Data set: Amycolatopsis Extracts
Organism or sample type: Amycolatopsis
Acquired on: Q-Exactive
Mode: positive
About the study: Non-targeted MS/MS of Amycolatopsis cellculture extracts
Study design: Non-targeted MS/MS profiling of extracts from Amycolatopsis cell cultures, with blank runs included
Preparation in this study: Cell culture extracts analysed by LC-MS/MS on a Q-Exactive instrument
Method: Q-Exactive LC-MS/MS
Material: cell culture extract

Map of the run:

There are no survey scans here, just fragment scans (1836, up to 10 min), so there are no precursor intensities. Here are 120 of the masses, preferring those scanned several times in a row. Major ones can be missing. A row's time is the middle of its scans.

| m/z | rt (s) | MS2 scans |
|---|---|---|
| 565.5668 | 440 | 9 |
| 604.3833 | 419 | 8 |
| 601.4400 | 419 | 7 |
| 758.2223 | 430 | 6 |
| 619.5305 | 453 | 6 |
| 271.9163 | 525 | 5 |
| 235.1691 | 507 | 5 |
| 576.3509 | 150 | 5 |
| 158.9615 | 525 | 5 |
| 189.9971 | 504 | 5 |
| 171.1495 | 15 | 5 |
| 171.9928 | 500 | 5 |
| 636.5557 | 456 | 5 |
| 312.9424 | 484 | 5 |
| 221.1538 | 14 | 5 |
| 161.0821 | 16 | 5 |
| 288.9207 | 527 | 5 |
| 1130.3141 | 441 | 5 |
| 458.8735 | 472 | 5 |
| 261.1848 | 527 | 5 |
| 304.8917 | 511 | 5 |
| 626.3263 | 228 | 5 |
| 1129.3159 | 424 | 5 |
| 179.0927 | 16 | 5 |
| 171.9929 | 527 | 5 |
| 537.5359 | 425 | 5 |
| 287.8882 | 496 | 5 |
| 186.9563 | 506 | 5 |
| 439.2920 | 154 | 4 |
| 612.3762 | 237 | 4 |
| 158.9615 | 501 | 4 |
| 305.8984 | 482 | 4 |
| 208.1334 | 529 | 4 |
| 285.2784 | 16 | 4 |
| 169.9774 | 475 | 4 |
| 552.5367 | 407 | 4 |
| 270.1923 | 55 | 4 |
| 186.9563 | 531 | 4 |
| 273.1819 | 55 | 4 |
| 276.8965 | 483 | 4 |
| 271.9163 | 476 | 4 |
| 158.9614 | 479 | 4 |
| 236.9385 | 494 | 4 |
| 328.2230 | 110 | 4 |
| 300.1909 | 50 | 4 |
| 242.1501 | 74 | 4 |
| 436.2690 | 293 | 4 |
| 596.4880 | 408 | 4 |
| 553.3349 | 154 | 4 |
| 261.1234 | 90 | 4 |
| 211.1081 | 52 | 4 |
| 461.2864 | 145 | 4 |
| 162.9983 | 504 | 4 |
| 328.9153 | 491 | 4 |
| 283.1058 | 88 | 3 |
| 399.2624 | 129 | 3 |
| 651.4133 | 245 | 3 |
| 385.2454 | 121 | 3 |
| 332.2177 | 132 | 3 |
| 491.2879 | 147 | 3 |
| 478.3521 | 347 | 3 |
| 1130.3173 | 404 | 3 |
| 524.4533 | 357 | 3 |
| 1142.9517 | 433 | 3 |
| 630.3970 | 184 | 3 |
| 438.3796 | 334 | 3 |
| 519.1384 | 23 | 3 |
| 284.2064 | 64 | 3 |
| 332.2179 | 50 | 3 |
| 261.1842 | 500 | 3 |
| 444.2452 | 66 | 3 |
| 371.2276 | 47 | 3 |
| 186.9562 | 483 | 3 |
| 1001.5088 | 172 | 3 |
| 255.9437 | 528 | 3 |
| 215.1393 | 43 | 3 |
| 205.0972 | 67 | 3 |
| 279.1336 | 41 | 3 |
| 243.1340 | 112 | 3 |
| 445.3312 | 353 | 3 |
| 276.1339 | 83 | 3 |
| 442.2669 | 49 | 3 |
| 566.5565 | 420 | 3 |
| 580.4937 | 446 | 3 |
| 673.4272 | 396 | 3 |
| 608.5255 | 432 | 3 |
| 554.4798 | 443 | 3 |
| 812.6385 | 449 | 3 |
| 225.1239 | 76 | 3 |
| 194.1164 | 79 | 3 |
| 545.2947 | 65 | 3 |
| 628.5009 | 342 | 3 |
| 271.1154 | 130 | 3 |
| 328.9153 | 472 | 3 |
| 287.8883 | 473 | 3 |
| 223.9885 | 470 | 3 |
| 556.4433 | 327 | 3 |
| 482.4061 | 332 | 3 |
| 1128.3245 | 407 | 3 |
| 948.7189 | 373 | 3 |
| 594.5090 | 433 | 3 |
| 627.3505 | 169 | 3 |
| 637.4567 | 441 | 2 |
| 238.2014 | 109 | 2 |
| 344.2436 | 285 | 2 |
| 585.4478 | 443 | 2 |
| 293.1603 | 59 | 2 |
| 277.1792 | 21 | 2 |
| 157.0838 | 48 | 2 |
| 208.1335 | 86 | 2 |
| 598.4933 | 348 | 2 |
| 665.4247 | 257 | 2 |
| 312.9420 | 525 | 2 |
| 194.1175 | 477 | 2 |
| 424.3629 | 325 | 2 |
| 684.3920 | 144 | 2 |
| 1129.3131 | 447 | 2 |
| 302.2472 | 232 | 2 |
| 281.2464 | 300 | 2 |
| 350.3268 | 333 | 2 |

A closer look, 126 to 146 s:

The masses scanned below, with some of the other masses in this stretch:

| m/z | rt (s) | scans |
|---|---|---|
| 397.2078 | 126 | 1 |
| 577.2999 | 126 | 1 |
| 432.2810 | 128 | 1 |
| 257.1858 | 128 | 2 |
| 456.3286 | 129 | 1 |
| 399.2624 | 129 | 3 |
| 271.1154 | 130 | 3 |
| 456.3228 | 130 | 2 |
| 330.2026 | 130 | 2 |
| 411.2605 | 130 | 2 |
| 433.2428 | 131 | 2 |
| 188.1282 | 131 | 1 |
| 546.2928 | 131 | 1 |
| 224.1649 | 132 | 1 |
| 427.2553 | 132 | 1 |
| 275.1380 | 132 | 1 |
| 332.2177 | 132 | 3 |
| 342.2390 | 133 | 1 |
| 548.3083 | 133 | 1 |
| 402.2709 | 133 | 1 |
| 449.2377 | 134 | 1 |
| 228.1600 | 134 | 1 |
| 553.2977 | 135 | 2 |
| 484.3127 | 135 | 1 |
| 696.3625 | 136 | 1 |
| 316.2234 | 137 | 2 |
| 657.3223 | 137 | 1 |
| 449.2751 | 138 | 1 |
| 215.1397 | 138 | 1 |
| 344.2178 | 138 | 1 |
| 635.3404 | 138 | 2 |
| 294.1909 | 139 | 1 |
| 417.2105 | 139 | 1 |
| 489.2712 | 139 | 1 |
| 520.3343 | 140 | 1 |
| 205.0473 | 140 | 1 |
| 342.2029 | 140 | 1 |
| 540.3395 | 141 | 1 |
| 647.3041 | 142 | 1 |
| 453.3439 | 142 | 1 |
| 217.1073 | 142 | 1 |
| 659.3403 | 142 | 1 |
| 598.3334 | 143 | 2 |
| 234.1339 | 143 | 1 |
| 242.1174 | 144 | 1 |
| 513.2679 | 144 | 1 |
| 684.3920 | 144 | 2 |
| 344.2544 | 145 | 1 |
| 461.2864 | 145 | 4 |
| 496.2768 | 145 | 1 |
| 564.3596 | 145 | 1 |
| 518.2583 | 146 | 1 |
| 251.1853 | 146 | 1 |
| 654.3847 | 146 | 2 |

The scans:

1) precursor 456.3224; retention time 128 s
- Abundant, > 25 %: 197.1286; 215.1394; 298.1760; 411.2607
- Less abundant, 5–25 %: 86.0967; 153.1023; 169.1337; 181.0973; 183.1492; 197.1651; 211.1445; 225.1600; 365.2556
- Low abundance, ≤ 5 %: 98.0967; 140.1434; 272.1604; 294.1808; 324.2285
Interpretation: By mass alone: 169.1337 C9H17N2O+, 153.1023 C8H13N2O+, 86.0967 C5H12N+. No confident formula. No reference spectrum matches.

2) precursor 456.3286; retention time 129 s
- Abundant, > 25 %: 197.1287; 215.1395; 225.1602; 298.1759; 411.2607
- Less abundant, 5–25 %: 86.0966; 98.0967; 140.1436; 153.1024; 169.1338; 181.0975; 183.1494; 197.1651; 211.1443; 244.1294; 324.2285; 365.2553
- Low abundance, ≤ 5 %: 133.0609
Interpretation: By mass alone: 169.1338 C9H17N2O+, 153.1024 C8H13N2O+, 140.1436 C9H18N+, 98.0967 C6H12N+, 86.0966 C5H12N+. No confident formula. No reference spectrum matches.

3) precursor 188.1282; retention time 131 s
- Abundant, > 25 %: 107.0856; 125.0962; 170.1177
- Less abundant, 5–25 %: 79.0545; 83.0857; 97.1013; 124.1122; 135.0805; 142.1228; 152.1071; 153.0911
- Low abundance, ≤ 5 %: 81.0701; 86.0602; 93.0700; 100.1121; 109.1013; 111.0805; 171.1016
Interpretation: Tentatively 9-amino-9-oxononanoic acid, NC(=O)CCCCCCCC(=O)O (C9H17NO3, [M+H]+). Estimated probability 0.53. Class: Fatty Acyls.
Candidates for C9H17NO3 [M+H]+, with the chance of each:
- 9-amino-9-oxononanoic acid, NC(=O)CCCCCCCC(=O)O 53%
- 8-amino-7-oxononanoic acid, CC(N)C(=O)CCCCCC(=O)O 7%
- 8-amino-2-methyl-8-oxooctanoic acid, CC(CCCCCC(N)=O)C(=O)O 5%
- not listed 35%
Peak formulas, by exact mass:
- 79.0545 C6H7+
- 83.0857 C6H11+
- 97.1013 C7H13+ (C2H5NO3 lost)
- 107.0856 C8H11+
- 124.1122 C8H14N+ (CH2O2 + H2O lost)
- 125.0962 C8H13O+ (CH5NO2 lost)
- 135.0805 C9H11O+ (2 H2O + NH3 lost)
- 142.1228 C8H16NO+ (CH2O2 lost)
- 152.1071 C9H14NO+ (2 H2O lost)
- 153.0911 C9H13O2+ (H2O + NH3 lost)
- 170.1177 C9H16NO2+ (H2O lost)

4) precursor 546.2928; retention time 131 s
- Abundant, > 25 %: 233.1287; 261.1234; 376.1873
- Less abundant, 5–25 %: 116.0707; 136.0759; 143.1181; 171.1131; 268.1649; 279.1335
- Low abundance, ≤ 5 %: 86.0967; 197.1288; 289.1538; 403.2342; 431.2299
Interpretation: [M+H]+ of C27H39N5O7; a weak lead is CC(N)C(=O)NC(C(=O)N1CCCC1C(=O)NC(Cc1ccc(O)cc1)C(=O)N1CCCC1C(=O)O)C(C)C or something close to it. Estimated probability 0.63. Class: Polypeptides.
Peak formulas, by exact mass:
- 116.0707 C5H10NO2+
- 136.0759 C8H10NO+
- 143.1181 C7H15N2O+
- 171.1131 C8H15N2O2+
- 233.1287 C13H17N2O2+
- 261.1234 C14H17N2O3+
- 268.1649 C13H22N3O3+
- 279.1335 C14H19N2O4+
- 376.1873 C19H26N3O5+

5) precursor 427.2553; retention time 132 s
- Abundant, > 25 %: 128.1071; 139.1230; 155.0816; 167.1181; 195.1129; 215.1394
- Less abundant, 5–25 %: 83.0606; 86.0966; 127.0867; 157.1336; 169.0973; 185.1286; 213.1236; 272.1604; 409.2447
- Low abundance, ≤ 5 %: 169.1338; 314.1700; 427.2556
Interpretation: C20H35N4O6+; most likely C20H34N4O6 as [M+H]+. No structure assigned. Estimated probability 0.82.
Peak formulas, by exact mass:
- 83.0606 C4H7N2+
- 86.0966 C5H12N+
- 127.0867 C6H11N2O+
- 128.1071 C7H14NO+
- 139.1230 C8H15N2+
- 155.0816 C7H11N2O2+
- 157.1336 C8H17N2O+
- 167.1181 C9H15N2O+
- 169.0973 C8H13N2O2+
- 169.1338 C9H17N2O+
- 185.1286 C9H17N2O2+
- 195.1129 C10H15N2O2+
- 213.1236 C10H17N2O3+
- 215.1394 C10H19N2O3+
- 272.1604 C12H22N3O4+
- 314.1700 C14H24N3O5+
- 409.2447 C20H33N4O5+ (H2O lost)
- 427.2556 C20H35N4O6+ (precursor)

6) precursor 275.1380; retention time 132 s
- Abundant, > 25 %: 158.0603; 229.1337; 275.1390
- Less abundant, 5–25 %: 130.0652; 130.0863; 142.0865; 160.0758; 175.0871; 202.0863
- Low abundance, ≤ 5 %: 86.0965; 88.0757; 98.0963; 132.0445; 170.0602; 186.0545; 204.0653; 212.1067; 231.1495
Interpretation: C15H19N2O3+; most likely C15H18N2O3 as [M+H]+. No structure assigned. Estimated probability 0.86. Class: Carboxylic acids and derivatives.
Candidates for C15H18N2O3 [M+H]+, with the chance of each:
- CC(C)C1NC(C(=O)O)CC12C(=O)Nc1ccccc12 (in silico) 16%
- not listed 84%
Peak formulas, by exact mass:
- 86.0965 C5H12N+
- 98.0963 C6H12N+
- 130.0652 C9H8N+
- 130.0863 C6H12NO2+
- 142.0865 C7H12NO2+
- 158.0603 C10H8NO+
- 160.0758 C10H10NO+
- 170.0602 C11H8NO+
- 175.0871 C10H11N2O+
- 202.0863 C12H12NO2+ (C3H7NO lost)
- 204.0653 C11H10NO3+ (C4H9N lost)
- 229.1337 C14H17N2O+ (CH2O2 lost)
- 275.1390 C15H19N2O3+ (precursor)

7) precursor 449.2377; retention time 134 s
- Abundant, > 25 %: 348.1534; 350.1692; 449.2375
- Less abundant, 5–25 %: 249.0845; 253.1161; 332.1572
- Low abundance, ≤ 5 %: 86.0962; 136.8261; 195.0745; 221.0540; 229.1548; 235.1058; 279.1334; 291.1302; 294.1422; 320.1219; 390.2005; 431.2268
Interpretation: Comes out with scan 5, and together they fit one molecule, C20H34N4O6, as [M+H]+ there and [M+Na]+ here. From this scan alone: Best ion formula, uncertain: C22H33N4O6+. A better scan would help confirm this.

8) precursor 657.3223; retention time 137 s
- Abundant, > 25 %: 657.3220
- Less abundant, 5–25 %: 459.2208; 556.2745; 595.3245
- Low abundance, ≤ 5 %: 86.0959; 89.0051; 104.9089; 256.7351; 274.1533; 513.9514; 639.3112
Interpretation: C30H46N6NaO9+; most likely C30H46N6O9 as [M+Na]+. No structure assigned. Estimated probability 0.80. Class: Polypeptides.
Peak formulas, by exact mass:
- 86.0959 C5H12N+
- 274.1533 C13H21N3NaO2+
- 595.3245 C29H44N6NaO6+ (CH2O3 lost)
- 639.3112 C30H44N6NaO8+ (H2O lost)
- 657.3220 C30H46N6NaO9+ (precursor)

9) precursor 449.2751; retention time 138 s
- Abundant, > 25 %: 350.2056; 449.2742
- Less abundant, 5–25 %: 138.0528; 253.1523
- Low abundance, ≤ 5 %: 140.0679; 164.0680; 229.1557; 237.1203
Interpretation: C21H38N4NaO5+; most likely C21H38N4O5 as [M+Na]+. No structure assigned. Estimated probability 1.00.
Candidates for C21H38N4O5 [M+Na]+, with the chance of each:
- CCC(C)C(NC(=O)C(N)C(C)C)C(=O)N1CCCC1C(=O)NC(C(=O)O)C(C)C (in silico) 6%
- CCC(C)C(N)C(=O)NC(C(=O)N1CCCC1C(=O)NC(C(=O)O)C(C)C)C(C)C (in silico) 4%
- CC(C)CC(NC(=O)C(N)C(C)C)C(=O)N1CCCC1C(=O)NC(C(=O)O)C(C)C 4%
- not listed 86%
Peak formulas, by exact mass:
- 138.0528 C5H9NNaO2+
- 253.1523 C11H22N2NaO3+
- 350.2056 C16H29N3NaO4+ (C5H9NO lost)
- 449.2742 C21H38N4NaO5+ (precursor)

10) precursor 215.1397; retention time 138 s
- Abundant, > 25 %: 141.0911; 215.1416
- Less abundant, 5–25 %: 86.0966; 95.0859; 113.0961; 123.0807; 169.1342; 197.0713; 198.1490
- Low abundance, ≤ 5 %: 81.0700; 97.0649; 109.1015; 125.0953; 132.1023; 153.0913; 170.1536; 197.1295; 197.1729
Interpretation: Losses from the precursor: CH2O2 to 169.1342, C5H7NO3 to 86.0966. By mass alone: 169.1342 C9H17N2O+, 141.0911 C8H13O2+, 123.0807 C8H11O+, 113.0961 C7H13O+, 97.0649 C6H9O+, 95.0859 C7H11+, 86.0966 C5H12N+. Commonly read as 86.0966 (leucine or isoleucine immonium), though other structures fit. No confident formula. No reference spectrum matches.

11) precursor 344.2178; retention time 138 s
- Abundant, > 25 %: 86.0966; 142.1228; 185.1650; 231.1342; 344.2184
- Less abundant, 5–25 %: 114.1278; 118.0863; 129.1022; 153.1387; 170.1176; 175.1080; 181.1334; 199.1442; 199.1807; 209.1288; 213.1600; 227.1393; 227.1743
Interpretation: Best ion formula, uncertain: C16H30N3O5+. Estimated probability 0.51.
Peak formulas, by exact mass:
- 86.0966 C5H12N+
- 114.1278 C7H16N+
- 118.0863 C5H12NO2+
- 129.1022 C6H13N2O+
- 142.1228 C8H16NO+
- 153.1387 C9H17N2+
- 170.1176 C9H16NO2+
- 175.1080 C7H15N2O3+
- 181.1334 C10H17N2O+
- 185.1650 C10H21N2O+
- 199.1442 C10H19N2O2+
- 199.1807 C11H23N2O+
- 209.1288 C11H17N2O2+
- 213.1600 C11H21N2O2+
- 227.1393 C11H19N2O3+
- 231.1342 C10H19N2O4+
- 344.2184 C16H30N3O5+ (precursor)

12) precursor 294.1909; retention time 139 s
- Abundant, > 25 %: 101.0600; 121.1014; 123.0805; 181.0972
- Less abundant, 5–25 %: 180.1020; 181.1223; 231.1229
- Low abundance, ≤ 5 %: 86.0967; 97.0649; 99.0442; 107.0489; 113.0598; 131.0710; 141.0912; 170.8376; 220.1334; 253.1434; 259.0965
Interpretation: Tentative formulas, best first: C13H28NO6+, score 0.68. Top candidate: [M+NH4]+ of C13H24O6. Assuming C13H28NO6+: fragment formulas: 231.1229 C11H19O5+, 181.1223 C11H17O2+, 180.1020 C10H14NO2+, 123.0805 C8H11O+, 121.1014 C9H13+, 113.0598 C6H9O2+, 101.0600 C5H9O2+, 99.0442 C5H7O2+, 97.0649 C6H9O+. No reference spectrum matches.

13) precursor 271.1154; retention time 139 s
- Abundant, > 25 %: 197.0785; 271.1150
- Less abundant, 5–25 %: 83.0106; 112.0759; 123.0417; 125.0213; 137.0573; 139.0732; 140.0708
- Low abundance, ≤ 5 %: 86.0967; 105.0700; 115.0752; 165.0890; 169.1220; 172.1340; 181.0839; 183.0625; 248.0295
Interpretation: Best ion formula, uncertain: C11H20NaO6+. Estimated probability 0.52.
Peak formulas, by exact mass:
- 83.0106 C2H4NaO2+
- 123.0417 C5H8NaO2+
- 125.0213 C4H6NaO3+
- 137.0573 C6H10NaO2+
- 139.0732 C6H12NaO2+
- 181.0839 C8H14NaO3+ (C3H6O3 lost)
- 183.0625 C7H12NaO4+ (C4H8O2 lost)
- 197.0785 C8H14NaO4+ (C3H6O2 lost)
- 271.1150 C11H20NaO6+ (precursor)

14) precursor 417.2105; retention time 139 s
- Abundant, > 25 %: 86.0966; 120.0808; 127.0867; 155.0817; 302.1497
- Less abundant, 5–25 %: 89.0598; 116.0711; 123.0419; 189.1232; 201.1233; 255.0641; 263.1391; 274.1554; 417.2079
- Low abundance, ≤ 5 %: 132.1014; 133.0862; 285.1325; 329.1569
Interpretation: C21H29N4O5+; most likely C21H28N4O5 as [M+H]+. No structure assigned. Estimated probability 0.96. Class: Polypeptides.
Candidates for C21H28N4O5 [M+H]+, with the chance of each:
- NCC(=O)N1CCCC1C(=O)NC(Cc1ccccc1)C(=O)N1CCCC1C(=O)O (in silico) 21%
- not listed 79%
Peak formulas, by exact mass:
- 86.0966 C5H12N+
- 116.0711 C5H10NO2+
- 120.0808 C8H10N+
- 123.0419 C5H5N3O+•
- 127.0867 C6H11N2O+
- 155.0817 C7H11N2O2+
- 189.1232 C8H17N2O3+
- 201.1233 C9H17N2O3+
- 263.1391 C14H19N2O3+
- 274.1554 C15H20N3O2+
- 302.1497 C16H20N3O3+

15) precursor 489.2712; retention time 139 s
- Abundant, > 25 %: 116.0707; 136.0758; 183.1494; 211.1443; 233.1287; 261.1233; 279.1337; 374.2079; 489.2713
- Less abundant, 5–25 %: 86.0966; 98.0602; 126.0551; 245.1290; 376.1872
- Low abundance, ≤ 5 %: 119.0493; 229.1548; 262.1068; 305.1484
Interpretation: [M+H]+ of C25H36N4O6; a weak lead is CC(C)CC(N)C(=O)N1CCCC1C(=O)NC(Cc1ccc(O)cc1)C(=O)N1CCCC1C(=O)O or something close to it. Estimated probability 0.52. Class: Polypeptides.
Candidates for C25H36N4O6 [M+H]+, with the chance of each:
- CC(C)CC(N)C(=O)N1CCCC1C(=O)NC(Cc1ccc(O)cc1)C(=O)N1CCCC1C(=O)O 34%
- CCC(C)C(N)C(=O)N1CCCC1C(=O)NC(Cc1ccc(O)cc1)C(=O)N1CCCC1C(=O)O (in silico) 6%
- not listed 60%
Peak formulas, by exact mass:
- 86.0966 C5H12N+
- 98.0602 C5H8NO+
- 116.0707 C5H10NO2+
- 126.0551 C6H8NO2+
- 136.0758 C8H10NO+
- 183.1494 C10H19N2O+
- 211.1443 C11H19N2O2+
- 233.1287 C13H17N2O2+
- 245.1290 C14H17N2O2+
- 261.1233 C14H17N2O3+
- 279.1337 C14H19N2O4+
- 374.2079 C20H28N3O4+
- 376.1872 C19H26N3O5+
- 489.2713 C25H37N4O6+ (precursor)

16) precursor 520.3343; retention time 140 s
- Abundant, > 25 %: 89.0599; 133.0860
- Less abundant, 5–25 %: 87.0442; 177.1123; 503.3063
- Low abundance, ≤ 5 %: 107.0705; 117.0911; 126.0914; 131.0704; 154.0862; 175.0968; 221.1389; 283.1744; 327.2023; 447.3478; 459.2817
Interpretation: C22H46O12, seen as [M+NH4]+. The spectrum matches undecaethylene glycol, OCCOCCOCCOCCOCCOCCOCCOCCOCCOCCOCCO (MSI level 2). Compound class: Organic oxygen compounds > Organooxygen compounds.
Peak formulas, by exact mass:
- 87.0442 C4H7O2+
- 89.0599 C4H9O2+ (*CCOCCO)
- 131.0704 C6H11O3+
- 133.0860 C6H13O3+ (*CCOCCOCCO)
- 175.0968 C8H15O4+
- 177.1123 C8H17O4+ (*CCOCCOCCOCCO)
- 221.1389 C10H21O5+ (*CCOCCOCCOCCOCCO)
- 503.3063 C22H47O12+ (NH3 lost)

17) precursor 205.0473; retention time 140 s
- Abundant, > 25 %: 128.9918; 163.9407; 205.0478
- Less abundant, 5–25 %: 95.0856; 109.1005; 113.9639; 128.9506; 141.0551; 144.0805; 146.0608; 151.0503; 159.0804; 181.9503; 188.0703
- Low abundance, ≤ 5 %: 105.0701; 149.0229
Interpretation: Best ion formula, uncertain: C9H10NaO4+. This ion alone may not settle the call.

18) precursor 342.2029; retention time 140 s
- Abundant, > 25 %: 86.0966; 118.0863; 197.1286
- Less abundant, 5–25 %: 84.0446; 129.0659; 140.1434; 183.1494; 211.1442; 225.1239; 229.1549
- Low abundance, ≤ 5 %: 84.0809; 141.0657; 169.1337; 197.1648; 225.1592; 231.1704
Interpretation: Best ion formula, uncertain: C16H28N3O5+. Estimated probability 0.85.
Peak formulas, by exact mass:
- 84.0446 C4H6NO+
- 86.0966 C5H12N+
- 118.0863 C5H12NO2+
- 129.0659 C5H9N2O2+
- 140.1434 C9H18N+
- 183.1494 C10H19N2O+
- 197.1286 C10H17N2O2+
- 211.1442 C11H19N2O2+
- 225.1239 C11H17N2O3+
- 229.1549 C11H21N2O3+

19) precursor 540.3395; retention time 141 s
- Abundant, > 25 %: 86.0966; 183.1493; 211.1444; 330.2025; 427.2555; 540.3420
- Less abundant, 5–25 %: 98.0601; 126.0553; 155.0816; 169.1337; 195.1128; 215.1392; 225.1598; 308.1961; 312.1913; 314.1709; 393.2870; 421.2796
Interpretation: C26H46N5O7+; most likely C26H45N5O7 as [M+H]+. No structure assigned. Estimated probability 0.98. Class: Polypeptides.
Candidates for C26H45N5O7 [M+H]+, with the chance of each:
- CCC(C)C(N)C(=O)N1CCCC1C(=O)N1CCCC1C(=O)NC(CC(C)C)C(=O)NC(C(=O)O)C(C)O 46%
- CCC(C)C(N)C(=O)N1CCCC1C(=O)N1CCCC1C(=O)NC(C(=O)NC(C(=O)O)C(C)O)C(C)CC (in silico) 4%
- CC(C)CC(N)C(=O)N1CCCC1C(=O)N1CCCC1C(=O)NC(CC(C)C)C(=O)NC(C(=O)O)C(C)O (in silico) 3%
- not listed 47%
Peak formulas, by exact mass:
- 86.0966 C5H12N+
- 98.0601 C5H8NO+
- 126.0553 C6H8NO2+
- 155.0816 C7H11N2O2+
- 169.1337 C9H17N2O+
- 183.1493 C10H19N2O+
- 195.1128 C10H15N2O2+
- 211.1444 C11H19N2O2+
- 215.1392 C10H19N2O3+
- 225.1598 C12H21N2O2+
- 308.1961 C16H26N3O3+
- 312.1913 C15H26N3O4+
- 314.1709 C14H24N3O5+
- 330.2025 C15H28N3O5+
- 393.2870 C21H37N4O3+
- 421.2796 C22H37N4O4+
- 427.2555 C20H35N4O6+
- 540.3420 C26H46N5O7+ (precursor)

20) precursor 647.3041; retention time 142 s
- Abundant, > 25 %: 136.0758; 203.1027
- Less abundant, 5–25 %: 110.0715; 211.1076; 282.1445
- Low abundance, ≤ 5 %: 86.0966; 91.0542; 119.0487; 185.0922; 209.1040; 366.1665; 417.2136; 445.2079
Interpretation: C30H43N6O10+; most likely C30H42N6O10 as [M+H]+. No structure assigned. Estimated probability 0.96. Class: Polypeptides.
Peak formulas, by exact mass:
- 110.0715 C5H8N3+
- 136.0758 C8H10NO+
- 203.1027 C8H15N2O4+
- 211.1076 C10H15N2O3+
- 282.1445 C13H20N3O4+

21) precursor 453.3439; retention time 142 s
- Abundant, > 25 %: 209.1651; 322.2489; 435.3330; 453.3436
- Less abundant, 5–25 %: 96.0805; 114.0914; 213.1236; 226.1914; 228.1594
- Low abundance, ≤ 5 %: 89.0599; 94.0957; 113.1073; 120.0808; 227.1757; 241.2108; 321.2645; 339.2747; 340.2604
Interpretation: Composition C24H45N4O4+; not identified further. Estimated probability 0.99.
Peak formulas, by exact mass:
- 96.0805 C6H10N+
- 113.1073 C6H13N2+
- 114.0914 C6H12NO+
- 209.1651 C12H21N2O+
- 213.1236 C10H17N2O3+
- 226.1914 C12H24N3O+
- 227.1757 C12H23N2O2+
- 228.1594 C12H22NO3+
- 322.2489 C18H32N3O2+
- 340.2604 C18H34N3O3+
- 435.3330 C24H43N4O3+ (H2O lost)
- 453.3436 C24H45N4O4+ (precursor)

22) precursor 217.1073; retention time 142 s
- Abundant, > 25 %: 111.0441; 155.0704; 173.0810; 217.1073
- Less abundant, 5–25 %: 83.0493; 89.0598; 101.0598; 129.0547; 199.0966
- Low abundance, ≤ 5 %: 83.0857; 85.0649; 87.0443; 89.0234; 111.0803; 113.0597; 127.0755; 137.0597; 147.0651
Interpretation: Composition C10H17O5+; not identified further. Estimated probability 0.99.
Peak formulas, by exact mass:
- 83.0493 C5H7O+
- 89.0598 C4H9O2+
- 101.0598 C5H9O2+
- 111.0441 C6H7O2+
- 127.0755 C7H11O2+ (C3H6O3 lost)
- 129.0547 C6H9O3+ (C4H8O2 lost)
- 155.0704 C8H11O3+ (C2H6O2 lost)
- 173.0810 C8H13O4+ (C2H4O lost)
- 199.0966 C10H15O4+ (H2O lost)
- 217.1073 C10H17O5+ (precursor)

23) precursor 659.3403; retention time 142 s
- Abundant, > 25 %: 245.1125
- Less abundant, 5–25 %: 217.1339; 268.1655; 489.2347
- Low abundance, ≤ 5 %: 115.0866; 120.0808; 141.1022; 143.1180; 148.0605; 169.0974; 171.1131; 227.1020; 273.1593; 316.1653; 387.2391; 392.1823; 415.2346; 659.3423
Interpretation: Likely CC(NC(=O)C(N)C(C)C)C(=O)N1CCCC1C(=O)NC(Cc1ccccc1)C(=O)N1CCCC1C(=O)NC(CCC(=O)O)C(=O)O or a close isomer (C32H46N6O9, [M+H]+). Estimated probability 0.79. Class: Carboxylic acids and derivatives.
Peak formulas, by exact mass:
- 217.1339 C13H17N2O+
- 245.1125 C10H17N2O5+
- 268.1655 C13H22N3O3+
- 489.2347 C24H33N4O7+
- 659.3423 C32H47N6O9+ (precursor)

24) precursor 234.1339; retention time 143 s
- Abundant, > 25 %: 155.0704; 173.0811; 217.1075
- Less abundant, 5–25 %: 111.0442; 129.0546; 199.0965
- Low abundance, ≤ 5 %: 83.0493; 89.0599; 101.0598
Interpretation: Composition C10H20NO5+; not identified further. Estimated probability 1.00.
Peak formulas, by exact mass:
- 111.0442 C6H7O2+
- 129.0546 C6H9O3+
- 155.0704 C8H11O3+
- 173.0811 C8H13O4+ (C2H7NO lost)
- 199.0965 C10H15O4+ (H2O + NH3 lost)
- 217.1075 C10H17O5+ (NH3 lost)

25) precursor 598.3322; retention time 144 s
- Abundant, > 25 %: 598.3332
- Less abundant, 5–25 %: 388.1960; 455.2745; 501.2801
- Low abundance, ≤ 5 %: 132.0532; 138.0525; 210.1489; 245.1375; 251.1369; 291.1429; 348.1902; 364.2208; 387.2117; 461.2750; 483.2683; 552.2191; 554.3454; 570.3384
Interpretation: C28H45N7NaO6+; most likely C28H45N7O6 as [M+Na]+. No structure assigned. Estimated probability 1.00. Class: Polypeptides.
Peak formulas, by exact mass:
- 132.0532 C5H7N3Na+
- 210.1489 C12H20NO2+
- 251.1369 C11H20N2NaO3+
- 291.1429 C12H20N4NaO3+
- 387.2117 C17H28N6NaO3+
- 455.2745 C22H36N6NaO3+
- 483.2683 C23H36N6NaO4+
- 554.3454 C27H45N7NaO4+ (CO2 lost)
- 570.3384 C27H45N7NaO5+ (CO lost)
- 598.3332 C28H45N7NaO6+ (precursor)

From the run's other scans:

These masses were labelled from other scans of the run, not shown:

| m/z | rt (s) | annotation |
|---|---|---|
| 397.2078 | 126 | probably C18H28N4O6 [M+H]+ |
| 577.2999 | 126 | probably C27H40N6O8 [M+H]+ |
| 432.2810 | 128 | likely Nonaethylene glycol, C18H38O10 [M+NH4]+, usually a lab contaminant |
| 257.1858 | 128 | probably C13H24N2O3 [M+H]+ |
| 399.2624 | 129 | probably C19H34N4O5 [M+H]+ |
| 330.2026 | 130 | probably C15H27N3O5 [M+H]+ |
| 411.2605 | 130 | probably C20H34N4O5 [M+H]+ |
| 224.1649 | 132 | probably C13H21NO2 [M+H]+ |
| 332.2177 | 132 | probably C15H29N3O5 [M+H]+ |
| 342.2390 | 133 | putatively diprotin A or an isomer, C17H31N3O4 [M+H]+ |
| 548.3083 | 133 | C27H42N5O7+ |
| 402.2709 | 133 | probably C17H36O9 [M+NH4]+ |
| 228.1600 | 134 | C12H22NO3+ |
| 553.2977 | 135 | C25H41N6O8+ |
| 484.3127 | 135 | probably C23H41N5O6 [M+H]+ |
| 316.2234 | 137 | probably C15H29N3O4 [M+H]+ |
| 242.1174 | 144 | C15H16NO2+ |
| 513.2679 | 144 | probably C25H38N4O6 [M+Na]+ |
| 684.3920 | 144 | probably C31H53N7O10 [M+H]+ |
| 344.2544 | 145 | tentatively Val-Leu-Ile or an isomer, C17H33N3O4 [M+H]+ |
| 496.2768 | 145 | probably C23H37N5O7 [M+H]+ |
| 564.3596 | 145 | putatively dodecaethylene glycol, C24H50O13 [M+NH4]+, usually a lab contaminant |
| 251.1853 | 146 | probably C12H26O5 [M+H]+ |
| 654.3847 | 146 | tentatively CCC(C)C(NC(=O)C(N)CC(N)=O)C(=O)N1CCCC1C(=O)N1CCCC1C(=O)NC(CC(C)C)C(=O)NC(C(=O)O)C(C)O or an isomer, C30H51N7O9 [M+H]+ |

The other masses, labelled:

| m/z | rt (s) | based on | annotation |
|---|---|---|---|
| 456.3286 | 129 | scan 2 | unknown |
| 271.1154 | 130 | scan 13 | tentatively C11H20NaO6+ |
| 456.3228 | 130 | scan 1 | unknown |
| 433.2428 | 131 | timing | probably [M+Na]+ of the molecule that gives 411.2605 (C20H34N4O5) |
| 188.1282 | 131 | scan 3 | tentatively 9-amino-9-oxononanoic acid, C9H17NO3 [M+H]+ |
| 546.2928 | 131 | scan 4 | tentatively CC(N)C(=O)NC(C(=O)N1CCCC1C(=O)NC(Cc1ccc(O)cc1)C(=O)N1CCCC1C(=O)O)C(C)C or an isomer, C27H39N5O7 [M+H]+ |
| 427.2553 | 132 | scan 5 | probably C20H34N4O6 [M+H]+ |
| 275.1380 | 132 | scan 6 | probably C15H18N2O3 [M+H]+ |
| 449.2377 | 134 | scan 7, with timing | tentatively C22H33N4O6+, though it may just be [M+Na]+ of the molecule that gives 427.2553 (C20H34N4O6) |
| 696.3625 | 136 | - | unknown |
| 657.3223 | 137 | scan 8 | probably C30H46N6O9 [M+Na]+ |
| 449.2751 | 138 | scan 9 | probably C21H38N4O5 [M+Na]+ |
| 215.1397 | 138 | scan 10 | unknown |
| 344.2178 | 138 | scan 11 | tentatively C16H30N3O5+ |
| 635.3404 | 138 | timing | probably [M+H]+ of the molecule that gives 657.3223 (C30H46N6O9) |
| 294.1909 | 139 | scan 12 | unknown |
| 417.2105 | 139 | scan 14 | probably C21H28N4O5 [M+H]+ |
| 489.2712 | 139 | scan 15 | tentatively CC(C)CC(N)C(=O)N1CCCC1C(=O)NC(Cc1ccc(O)cc1)C(=O)N1CCCC1C(=O)O or an isomer, C25H36N4O6 [M+H]+ |
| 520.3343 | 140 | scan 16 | putatively undecaethylene glycol, C22H46O12 [M+NH4]+, usually a lab contaminant |
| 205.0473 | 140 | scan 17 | tentatively C9H10NaO4+ |
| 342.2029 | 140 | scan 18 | tentatively C16H28N3O5+ |
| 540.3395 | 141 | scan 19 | probably C26H45N5O7 [M+H]+ |
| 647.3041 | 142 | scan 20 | probably C30H42N6O10 [M+H]+ |
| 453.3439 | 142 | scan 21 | C24H45N4O4+ |
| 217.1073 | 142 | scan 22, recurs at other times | C10H17O5+ (perhaps background, or a peak's tail) |
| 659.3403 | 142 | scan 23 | likely CC(NC(=O)C(N)C(C)C)C(=O)N1CCCC1C(=O)NC(Cc1ccccc1)C(=O)N1CCCC1C(=O)NC(CCC(=O)O)C(=O)O or an isomer, C32H46N6O9 [M+H]+ |
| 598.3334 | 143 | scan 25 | probably C28H45N7O6 [M+Na]+ |
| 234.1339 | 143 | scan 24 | C10H20NO5+ |
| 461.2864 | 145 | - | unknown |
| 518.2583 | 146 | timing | probably [M+Na]+ of the molecule that gives 496.2768 (C23H37N5O7) |

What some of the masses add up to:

- At 130 s, 2 masses probably come from one molecule, C20H34N4O5: 411.2605 [M+H]+ and 433.2428 [M+Na]+.
- At 137 s, 2 masses probably come from one molecule, C30H46N6O9: 657.3223 [M+Na]+ and 635.3404 [M+H]+.
- At 145 s, 2 masses probably come from one molecule, C23H37N5O7: 496.2768 [M+H]+ and 518.2583 [M+Na]+.